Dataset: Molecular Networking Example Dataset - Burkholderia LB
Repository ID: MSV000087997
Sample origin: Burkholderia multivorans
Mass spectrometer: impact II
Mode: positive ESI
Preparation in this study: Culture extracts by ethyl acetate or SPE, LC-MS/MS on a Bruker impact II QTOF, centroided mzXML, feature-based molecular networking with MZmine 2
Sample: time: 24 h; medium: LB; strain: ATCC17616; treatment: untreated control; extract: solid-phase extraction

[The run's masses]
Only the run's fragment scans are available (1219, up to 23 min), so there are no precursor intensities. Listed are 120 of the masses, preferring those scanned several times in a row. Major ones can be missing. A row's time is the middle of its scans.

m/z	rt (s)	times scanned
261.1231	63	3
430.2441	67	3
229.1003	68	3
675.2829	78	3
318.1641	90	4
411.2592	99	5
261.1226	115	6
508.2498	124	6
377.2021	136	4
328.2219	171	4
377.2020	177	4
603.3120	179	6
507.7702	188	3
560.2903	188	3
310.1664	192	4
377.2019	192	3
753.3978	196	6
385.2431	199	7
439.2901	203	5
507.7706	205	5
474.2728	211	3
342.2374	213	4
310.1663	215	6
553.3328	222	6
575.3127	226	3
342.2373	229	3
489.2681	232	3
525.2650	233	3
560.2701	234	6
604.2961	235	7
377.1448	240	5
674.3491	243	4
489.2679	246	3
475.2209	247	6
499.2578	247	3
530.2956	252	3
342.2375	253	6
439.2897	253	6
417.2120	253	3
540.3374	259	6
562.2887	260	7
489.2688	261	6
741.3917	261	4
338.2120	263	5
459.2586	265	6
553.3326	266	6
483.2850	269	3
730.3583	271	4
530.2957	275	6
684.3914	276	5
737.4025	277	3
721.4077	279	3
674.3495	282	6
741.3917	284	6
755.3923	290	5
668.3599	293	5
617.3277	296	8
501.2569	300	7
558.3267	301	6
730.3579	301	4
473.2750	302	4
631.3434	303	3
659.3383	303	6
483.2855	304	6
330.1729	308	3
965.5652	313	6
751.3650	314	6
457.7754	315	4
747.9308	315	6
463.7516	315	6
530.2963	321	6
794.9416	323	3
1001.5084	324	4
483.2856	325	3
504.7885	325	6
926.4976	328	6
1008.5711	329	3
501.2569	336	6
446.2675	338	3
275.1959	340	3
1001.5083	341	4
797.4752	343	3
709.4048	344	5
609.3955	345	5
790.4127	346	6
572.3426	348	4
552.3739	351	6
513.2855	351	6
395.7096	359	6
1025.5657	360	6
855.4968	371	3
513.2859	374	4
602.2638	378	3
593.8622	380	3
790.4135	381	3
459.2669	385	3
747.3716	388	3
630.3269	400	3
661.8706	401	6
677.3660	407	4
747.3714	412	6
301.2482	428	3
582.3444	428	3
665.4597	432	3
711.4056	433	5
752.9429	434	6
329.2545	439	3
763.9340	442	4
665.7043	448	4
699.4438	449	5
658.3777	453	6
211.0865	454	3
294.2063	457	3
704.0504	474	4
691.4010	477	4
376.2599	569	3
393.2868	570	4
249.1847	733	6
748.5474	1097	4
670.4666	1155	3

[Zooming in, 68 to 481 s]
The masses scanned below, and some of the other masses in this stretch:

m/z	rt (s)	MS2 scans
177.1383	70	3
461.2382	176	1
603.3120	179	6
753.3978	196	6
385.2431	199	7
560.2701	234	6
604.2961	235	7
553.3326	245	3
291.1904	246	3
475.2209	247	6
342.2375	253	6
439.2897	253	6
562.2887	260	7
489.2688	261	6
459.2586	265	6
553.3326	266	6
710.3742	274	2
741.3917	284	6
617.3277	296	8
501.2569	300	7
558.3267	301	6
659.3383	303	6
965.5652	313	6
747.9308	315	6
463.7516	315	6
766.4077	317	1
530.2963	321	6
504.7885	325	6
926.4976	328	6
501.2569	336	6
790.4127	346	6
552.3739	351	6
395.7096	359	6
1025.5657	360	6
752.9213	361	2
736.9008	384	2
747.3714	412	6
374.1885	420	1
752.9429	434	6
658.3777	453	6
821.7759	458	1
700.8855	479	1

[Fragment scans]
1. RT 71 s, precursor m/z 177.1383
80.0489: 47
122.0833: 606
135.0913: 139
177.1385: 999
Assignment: C11H17N2+; most likely C11H16N2 as [M+H]+. No structure assigned. Confidence 0.95.
Peaks: 80.0489: C5H6N+ loss of C6H11N; 122.0833: C7H10N2+•; 135.0913: C8H11N2+ loss of C3H6; 177.1385: C11H17N2+ (precursor)

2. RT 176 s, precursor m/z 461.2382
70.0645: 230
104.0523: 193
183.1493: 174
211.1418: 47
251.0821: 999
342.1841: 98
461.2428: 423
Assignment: Ion formula probably C20H37N4O6S+. Confidence 0.64.
Ranked candidates for C20H36N4O6S [M+H]+: CSCCC(N)C(=O)N1CCCC1C(=O)NC(CC(C)C)C(=O)NC(C(=O)O)C(C)O (in silico) 8%; CCC(C)C(NC(=O)C1CCCN1C(=O)C(N)CCSC)C(=O)NC(C(=O)O)C(C)O (in silico) 5%; not listed 87%
Peaks: 70.0645: C4H8N+; 104.0523: C4H10NS+; 251.0821: C15H11N2O2+; 342.1841: C16H28N3O3S+; 461.2428: C20H37N4O6S+ (precursor)

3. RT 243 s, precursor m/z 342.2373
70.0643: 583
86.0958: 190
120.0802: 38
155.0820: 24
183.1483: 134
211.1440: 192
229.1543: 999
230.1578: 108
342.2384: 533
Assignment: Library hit: diprotin A; C17H31N3O4; [M+H]+; CCC(C)C(N)C(=O)N1CCCC1C(=O)NC(C(=O)O)C(C)CC. No standard was run, so an isomer is possible.
Peaks: 70.0643: C4H8N+; 86.0958: C5H12N+; 211.1440: C11H19N2O2+; 229.1543: C11H21N2O3+; 342.2384: C17H32N3O4+ (precursor)

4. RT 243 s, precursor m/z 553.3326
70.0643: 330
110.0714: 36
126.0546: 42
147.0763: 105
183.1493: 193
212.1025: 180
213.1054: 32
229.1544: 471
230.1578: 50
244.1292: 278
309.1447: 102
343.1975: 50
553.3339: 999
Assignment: C26H45N6O7+; most likely C26H44N6O7 as [M+H]+. No structure assigned. Confidence 0.96.
Peaks: 70.0643: C4H8N+; 110.0714: C5H8N3+; 126.0546: C6H8NO2+; 147.0763: C5H11N2O3+; 212.1025: C9H14N3O3+; 229.1544: C11H21N2O3+; 244.1292: C10H18N3O4+; 309.1447: C15H21N2O5+; 343.1975: C15H27N4O5+; 553.3339: C26H45N6O7+ (precursor)

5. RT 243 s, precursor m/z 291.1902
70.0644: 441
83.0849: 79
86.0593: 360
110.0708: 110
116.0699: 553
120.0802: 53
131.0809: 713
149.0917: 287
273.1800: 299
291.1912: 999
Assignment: Ion formula probably C13H27N2O5+. Confidence 0.66.
Ranked candidates for C13H26N2O5 [M+H]+: CCCCCC(O)CC(=O)N(O)CCCC(N)C(=O)O (in silico) 15%; not listed 85%
Peaks: 70.0644: C4H8N+; 83.0849: C6H11+; 86.0593: C4H8NO+; 116.0699: C5H10NO2+; 120.0802: C8H10N+; 131.0809: C5H11N2O2+; 149.0917: C5H13N2O3+; 273.1800: C13H25N2O4+ loss of H2O; 291.1912: C13H27N2O5+ (precursor)

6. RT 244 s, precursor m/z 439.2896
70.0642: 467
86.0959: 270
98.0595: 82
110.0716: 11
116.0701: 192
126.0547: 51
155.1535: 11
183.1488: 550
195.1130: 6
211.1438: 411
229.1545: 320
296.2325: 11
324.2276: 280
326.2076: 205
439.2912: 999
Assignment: C22H39N4O5+; most likely C22H38N4O5 as [M+H]+. No structure assigned. Confidence 0.98.
Ranked candidates for C22H38N4O5 [M+H]+: CC(C)CC(N)C(=O)N1CCCC1C(=O)N1CCCC1C(=O)NC(CC(C)C)C(=O)O 4%; CCC(C)C(NC(=O)C1CCCN1C(=O)C1CCCN1C(=O)C(N)CC(C)C)C(=O)O (in silico) 4%; CCC(C)C(N)C(=O)N1CCCC1C(=O)N1CCCC1C(=O)NC(C(=O)O)C(C)CC (in silico) 3%; CCC(C)C(N)C(=O)N1CCCC1C(=O)N1CCCC1C(=O)NC(CC(C)C)C(=O)O (in silico) 3%; not listed 86%
Peaks: 70.0642: C4H8N+; 86.0959: C5H12N+; 98.0595: C5H8NO+; 116.0701: C5H10NO2+; 126.0547: C6H8NO2+; 211.1438: C11H19N2O2+; 229.1545: C11H21N2O3+; 324.2276: C17H30N3O3+; 326.2076: C16H28N3O4+; 439.2912: C22H39N4O5+ (precursor)

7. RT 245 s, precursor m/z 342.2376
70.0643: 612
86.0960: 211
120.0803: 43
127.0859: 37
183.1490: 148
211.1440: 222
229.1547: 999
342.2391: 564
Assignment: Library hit: diprotin A; C17H31N3O4; [M+H]+; CCC(C)C(N)C(=O)N1CCCC1C(=O)NC(C(=O)O)C(C)CC. Regioisomers cannot be ruled out by MS2.
Peaks: 70.0643: C4H8N+; 86.0960: C5H12N+; 211.1440: C11H19N2O2+; 229.1547: C11H21N2O3+; 342.2391: C17H32N3O4+ (precursor)

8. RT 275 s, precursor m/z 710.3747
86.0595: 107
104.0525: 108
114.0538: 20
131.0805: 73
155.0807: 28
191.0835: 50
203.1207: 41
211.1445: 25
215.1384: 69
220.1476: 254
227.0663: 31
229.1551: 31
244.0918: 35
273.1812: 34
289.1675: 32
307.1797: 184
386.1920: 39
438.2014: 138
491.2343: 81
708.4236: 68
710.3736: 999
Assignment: Ion formula probably C29H56N7O11S+. A better scan would help confirm this. Confidence 0.72.
Peaks: 86.0595: C4H8NO+; 104.0525: C4H10NS+; 114.0538: C5H8NO2+; 131.0805: C5H11N2O2+; 155.0807: C7H11N2O2+; 191.0835: C7H15N2O2S+; 203.1207: C9H19N2OS+; 211.1445: C11H19N2O2+; 215.1384: C10H19N2O3+; 220.1476: C9H22N3OS+; 229.1551: C11H21N2O3+; 244.0918: C9H14N3O5+; 438.2014: C16H32N5O7S+; 710.3736: C29H56N7O11S+ (precursor)

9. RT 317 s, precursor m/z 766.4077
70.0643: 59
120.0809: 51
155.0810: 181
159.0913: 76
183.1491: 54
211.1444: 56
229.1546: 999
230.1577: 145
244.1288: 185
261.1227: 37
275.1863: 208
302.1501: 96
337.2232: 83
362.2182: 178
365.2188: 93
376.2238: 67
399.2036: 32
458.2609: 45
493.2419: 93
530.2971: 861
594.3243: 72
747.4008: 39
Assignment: Small ions: 159.0913 C10H11N2+, 120.0809 C8H10N+, 70.0643 C4H8N+.

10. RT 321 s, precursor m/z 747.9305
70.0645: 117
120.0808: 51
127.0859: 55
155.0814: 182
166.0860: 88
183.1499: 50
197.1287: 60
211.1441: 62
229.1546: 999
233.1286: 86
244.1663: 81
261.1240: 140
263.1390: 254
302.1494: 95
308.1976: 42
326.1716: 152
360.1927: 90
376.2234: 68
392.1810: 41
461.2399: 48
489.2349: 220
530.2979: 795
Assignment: Small ions: 120.0808 C8H10N+, 70.0645 C4H8N+.

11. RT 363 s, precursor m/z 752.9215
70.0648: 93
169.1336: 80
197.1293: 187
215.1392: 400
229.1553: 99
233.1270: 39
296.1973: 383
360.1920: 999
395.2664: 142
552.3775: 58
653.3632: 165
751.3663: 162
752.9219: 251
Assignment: Small ions: 169.1336 C9H17N2O+, 70.0648 C4H8N+.

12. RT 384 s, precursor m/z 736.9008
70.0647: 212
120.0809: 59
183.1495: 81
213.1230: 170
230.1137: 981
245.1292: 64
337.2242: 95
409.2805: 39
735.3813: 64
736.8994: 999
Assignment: Small ions: 120.0809 C8H10N+, 70.0647 C4H8N+. Often a marker: 70.0647 (proline immonium); isomers are possible.

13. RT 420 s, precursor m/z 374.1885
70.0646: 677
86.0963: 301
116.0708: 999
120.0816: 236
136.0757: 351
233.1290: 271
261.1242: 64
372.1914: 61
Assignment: Small ions: 136.0757 C8H10NO+, 116.0708 C5H10NO2+, 86.0963 C5H12N+, 70.0646 C4H8N+. Often a marker: 136.0757 (tyrosine immonium), 86.0963 (leucine or isoleucine immonium), 70.0646 (proline immonium); isomers are possible.

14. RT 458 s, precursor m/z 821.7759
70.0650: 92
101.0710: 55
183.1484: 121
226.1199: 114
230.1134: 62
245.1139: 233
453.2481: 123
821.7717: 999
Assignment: Small ions: 101.0710 C4H9N2O+, 70.0650 C4H8N+. Often a marker: 70.0650 (proline immonium); isomers are possible.

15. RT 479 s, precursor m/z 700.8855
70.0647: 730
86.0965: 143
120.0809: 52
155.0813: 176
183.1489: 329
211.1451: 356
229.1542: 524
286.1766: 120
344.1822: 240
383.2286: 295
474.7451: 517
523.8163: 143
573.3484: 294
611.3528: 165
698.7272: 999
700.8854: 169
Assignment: Small ions: 120.0809 C8H10N+, 86.0965 C5H12N+, 70.0647 C4H8N+. Often a marker: 70.0647 (proline immonium); isomers are possible.

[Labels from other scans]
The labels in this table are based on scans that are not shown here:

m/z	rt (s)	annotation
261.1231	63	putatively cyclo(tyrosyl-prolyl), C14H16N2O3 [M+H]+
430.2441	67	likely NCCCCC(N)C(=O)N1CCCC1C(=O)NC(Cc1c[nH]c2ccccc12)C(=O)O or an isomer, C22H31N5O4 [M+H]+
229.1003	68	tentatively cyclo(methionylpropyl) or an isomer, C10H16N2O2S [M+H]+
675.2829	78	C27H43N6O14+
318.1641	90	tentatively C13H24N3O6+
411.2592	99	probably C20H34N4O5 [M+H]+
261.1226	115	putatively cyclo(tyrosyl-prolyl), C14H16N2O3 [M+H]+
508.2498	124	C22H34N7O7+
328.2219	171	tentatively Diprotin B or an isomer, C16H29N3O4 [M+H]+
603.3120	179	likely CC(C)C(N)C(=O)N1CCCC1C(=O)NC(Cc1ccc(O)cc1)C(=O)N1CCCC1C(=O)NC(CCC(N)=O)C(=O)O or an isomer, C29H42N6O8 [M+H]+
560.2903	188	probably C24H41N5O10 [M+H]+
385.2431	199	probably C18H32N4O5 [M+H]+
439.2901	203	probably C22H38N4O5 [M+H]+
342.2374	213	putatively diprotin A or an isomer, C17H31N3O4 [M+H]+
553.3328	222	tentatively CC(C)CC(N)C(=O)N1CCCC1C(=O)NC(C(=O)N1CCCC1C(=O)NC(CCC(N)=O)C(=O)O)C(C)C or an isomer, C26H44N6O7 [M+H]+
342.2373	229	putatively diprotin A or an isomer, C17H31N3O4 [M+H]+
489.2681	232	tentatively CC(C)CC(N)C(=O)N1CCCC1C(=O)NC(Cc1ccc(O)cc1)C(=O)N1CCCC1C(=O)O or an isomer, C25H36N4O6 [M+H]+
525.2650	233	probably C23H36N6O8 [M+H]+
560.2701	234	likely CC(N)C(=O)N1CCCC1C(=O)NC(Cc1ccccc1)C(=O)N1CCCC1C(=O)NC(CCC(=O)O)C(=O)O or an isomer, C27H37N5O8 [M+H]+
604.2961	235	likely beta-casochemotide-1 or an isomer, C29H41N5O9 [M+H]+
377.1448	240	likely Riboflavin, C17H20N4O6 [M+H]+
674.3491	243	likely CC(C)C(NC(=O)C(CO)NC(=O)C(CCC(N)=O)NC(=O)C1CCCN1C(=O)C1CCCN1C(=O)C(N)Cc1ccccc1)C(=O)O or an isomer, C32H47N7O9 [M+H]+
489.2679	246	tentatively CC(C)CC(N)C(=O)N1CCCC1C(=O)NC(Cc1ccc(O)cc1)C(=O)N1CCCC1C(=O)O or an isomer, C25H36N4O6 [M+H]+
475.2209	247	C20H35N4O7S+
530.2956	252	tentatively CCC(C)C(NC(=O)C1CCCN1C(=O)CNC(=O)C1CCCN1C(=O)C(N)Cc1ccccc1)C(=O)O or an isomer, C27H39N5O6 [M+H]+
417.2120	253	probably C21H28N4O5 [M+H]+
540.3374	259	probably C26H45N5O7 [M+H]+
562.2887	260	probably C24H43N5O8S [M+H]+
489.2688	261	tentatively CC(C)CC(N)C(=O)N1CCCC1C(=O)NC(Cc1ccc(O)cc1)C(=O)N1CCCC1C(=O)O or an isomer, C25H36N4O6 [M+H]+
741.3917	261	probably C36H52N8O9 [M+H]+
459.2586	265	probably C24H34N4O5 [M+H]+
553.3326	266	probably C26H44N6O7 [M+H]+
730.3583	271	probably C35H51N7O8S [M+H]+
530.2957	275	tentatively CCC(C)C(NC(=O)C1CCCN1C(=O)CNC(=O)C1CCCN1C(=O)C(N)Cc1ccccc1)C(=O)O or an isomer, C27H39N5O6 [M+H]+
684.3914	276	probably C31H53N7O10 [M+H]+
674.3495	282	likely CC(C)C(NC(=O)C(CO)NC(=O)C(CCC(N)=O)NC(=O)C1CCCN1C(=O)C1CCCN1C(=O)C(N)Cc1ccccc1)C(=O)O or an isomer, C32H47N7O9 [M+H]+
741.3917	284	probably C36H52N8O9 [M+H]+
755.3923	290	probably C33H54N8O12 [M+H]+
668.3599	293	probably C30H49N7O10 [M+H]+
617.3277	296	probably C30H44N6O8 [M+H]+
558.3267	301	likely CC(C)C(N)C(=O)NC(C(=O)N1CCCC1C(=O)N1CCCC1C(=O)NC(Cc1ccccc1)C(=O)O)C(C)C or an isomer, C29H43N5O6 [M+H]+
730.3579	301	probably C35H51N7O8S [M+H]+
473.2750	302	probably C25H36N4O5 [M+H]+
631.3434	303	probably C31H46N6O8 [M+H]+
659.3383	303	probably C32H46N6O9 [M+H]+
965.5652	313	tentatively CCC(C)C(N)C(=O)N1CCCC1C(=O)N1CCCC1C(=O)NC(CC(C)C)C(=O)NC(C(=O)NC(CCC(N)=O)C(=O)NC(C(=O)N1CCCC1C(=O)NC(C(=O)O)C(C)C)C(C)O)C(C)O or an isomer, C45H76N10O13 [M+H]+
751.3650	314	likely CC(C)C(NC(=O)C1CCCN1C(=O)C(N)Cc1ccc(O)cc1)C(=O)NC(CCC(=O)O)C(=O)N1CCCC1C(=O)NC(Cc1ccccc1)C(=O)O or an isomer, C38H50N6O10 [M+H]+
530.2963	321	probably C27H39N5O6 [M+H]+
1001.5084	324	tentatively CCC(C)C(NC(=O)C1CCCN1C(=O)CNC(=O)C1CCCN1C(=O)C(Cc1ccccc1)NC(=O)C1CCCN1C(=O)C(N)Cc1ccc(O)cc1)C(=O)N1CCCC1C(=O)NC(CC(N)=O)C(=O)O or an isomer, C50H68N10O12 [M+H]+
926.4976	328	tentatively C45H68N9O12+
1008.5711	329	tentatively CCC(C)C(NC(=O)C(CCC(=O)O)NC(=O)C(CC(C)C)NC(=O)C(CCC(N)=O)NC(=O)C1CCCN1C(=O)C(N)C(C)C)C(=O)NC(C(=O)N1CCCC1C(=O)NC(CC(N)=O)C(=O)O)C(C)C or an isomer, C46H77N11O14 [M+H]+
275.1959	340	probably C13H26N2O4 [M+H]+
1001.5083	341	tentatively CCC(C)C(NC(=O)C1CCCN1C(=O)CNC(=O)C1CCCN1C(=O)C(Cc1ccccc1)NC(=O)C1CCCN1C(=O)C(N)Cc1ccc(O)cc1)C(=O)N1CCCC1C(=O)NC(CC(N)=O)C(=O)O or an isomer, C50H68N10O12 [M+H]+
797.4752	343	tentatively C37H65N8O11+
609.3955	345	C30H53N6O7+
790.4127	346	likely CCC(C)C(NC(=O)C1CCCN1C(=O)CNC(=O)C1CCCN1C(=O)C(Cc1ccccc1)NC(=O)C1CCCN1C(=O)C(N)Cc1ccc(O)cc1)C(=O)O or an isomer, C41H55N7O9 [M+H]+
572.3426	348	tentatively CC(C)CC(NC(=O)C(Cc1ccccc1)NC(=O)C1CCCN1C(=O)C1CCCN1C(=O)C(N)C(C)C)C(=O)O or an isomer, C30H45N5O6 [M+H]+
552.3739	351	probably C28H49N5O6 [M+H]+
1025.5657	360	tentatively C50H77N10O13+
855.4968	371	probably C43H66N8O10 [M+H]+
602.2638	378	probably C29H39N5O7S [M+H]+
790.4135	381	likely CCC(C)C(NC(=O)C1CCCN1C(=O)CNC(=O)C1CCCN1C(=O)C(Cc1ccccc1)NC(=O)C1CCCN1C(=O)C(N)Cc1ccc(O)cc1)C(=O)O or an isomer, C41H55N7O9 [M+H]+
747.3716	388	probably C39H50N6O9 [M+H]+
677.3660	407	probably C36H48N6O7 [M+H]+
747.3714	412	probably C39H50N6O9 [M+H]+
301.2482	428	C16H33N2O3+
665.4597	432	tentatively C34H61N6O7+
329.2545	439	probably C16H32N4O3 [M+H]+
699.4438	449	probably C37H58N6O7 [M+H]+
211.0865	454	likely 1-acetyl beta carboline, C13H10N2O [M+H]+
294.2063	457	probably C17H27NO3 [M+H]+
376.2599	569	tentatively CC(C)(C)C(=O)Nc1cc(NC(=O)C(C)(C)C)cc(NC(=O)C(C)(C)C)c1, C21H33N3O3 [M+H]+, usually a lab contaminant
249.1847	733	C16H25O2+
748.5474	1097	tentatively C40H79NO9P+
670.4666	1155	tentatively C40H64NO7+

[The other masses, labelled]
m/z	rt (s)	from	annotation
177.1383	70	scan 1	probably C11H16N2 [M+H]+
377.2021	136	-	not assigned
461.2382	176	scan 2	tentatively C20H37N4O6S+
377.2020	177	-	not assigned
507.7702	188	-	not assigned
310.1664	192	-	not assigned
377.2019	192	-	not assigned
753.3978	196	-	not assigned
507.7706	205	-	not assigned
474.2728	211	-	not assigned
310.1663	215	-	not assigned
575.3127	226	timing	probably [M+Na]+ of the molecule that gives 553.3328 (C26H44N6O7)
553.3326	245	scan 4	probably C26H44N6O7 [M+H]+
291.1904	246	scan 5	tentatively C13H27N2O5+
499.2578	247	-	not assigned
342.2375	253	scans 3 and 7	putatively diprotin A or an isomer, C17H31N3O4 [M+H]+
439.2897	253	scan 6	probably C22H38N4O5 [M+H]+
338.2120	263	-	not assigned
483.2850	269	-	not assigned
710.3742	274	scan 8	tentatively C29H56N7O11S+
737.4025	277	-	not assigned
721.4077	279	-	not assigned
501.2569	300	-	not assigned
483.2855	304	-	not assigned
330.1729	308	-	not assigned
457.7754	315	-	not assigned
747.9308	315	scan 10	not assigned
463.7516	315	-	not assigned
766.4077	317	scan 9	not assigned
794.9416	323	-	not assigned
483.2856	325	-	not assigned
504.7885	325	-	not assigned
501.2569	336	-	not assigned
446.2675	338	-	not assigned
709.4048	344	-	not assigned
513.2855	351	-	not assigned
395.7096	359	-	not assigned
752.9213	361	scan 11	not assigned
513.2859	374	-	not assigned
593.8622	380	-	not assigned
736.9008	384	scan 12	not assigned
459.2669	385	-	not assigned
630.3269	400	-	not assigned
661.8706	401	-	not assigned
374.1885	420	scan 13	not assigned
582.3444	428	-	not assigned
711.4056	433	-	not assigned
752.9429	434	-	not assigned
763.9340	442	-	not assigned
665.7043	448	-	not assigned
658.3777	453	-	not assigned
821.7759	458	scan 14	not assigned
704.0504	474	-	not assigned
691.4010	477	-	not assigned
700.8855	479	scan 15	not assigned
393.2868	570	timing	probably [M+NH4]+ of the molecule that gives 376.2599 (C21H33N3O3), usually a lab contaminant

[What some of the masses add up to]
- At 222 s, 2 masses probably come from one molecule, tentatively CC(C)CC(N)C(=O)N1CCCC1C(=O)NC(C(=O)N1CCCC1C(=O)NC(CCC(N)=O)C(=O)O)C(C)C or an isomer (C26H44N6O7): 553.3328 [M+H]+ and 575.3127 [M+Na]+.
- At 569 s, 2 masses probably come from one molecule, tentatively CC(C)(C)C(=O)Nc1cc(NC(=O)C(C)(C)C)cc(NC(=O)C(C)(C)C)c1 (C21H33N3O3), usually a lab contaminant: 376.2599 [M+H]+ and 393.2868 [M+NH4]+.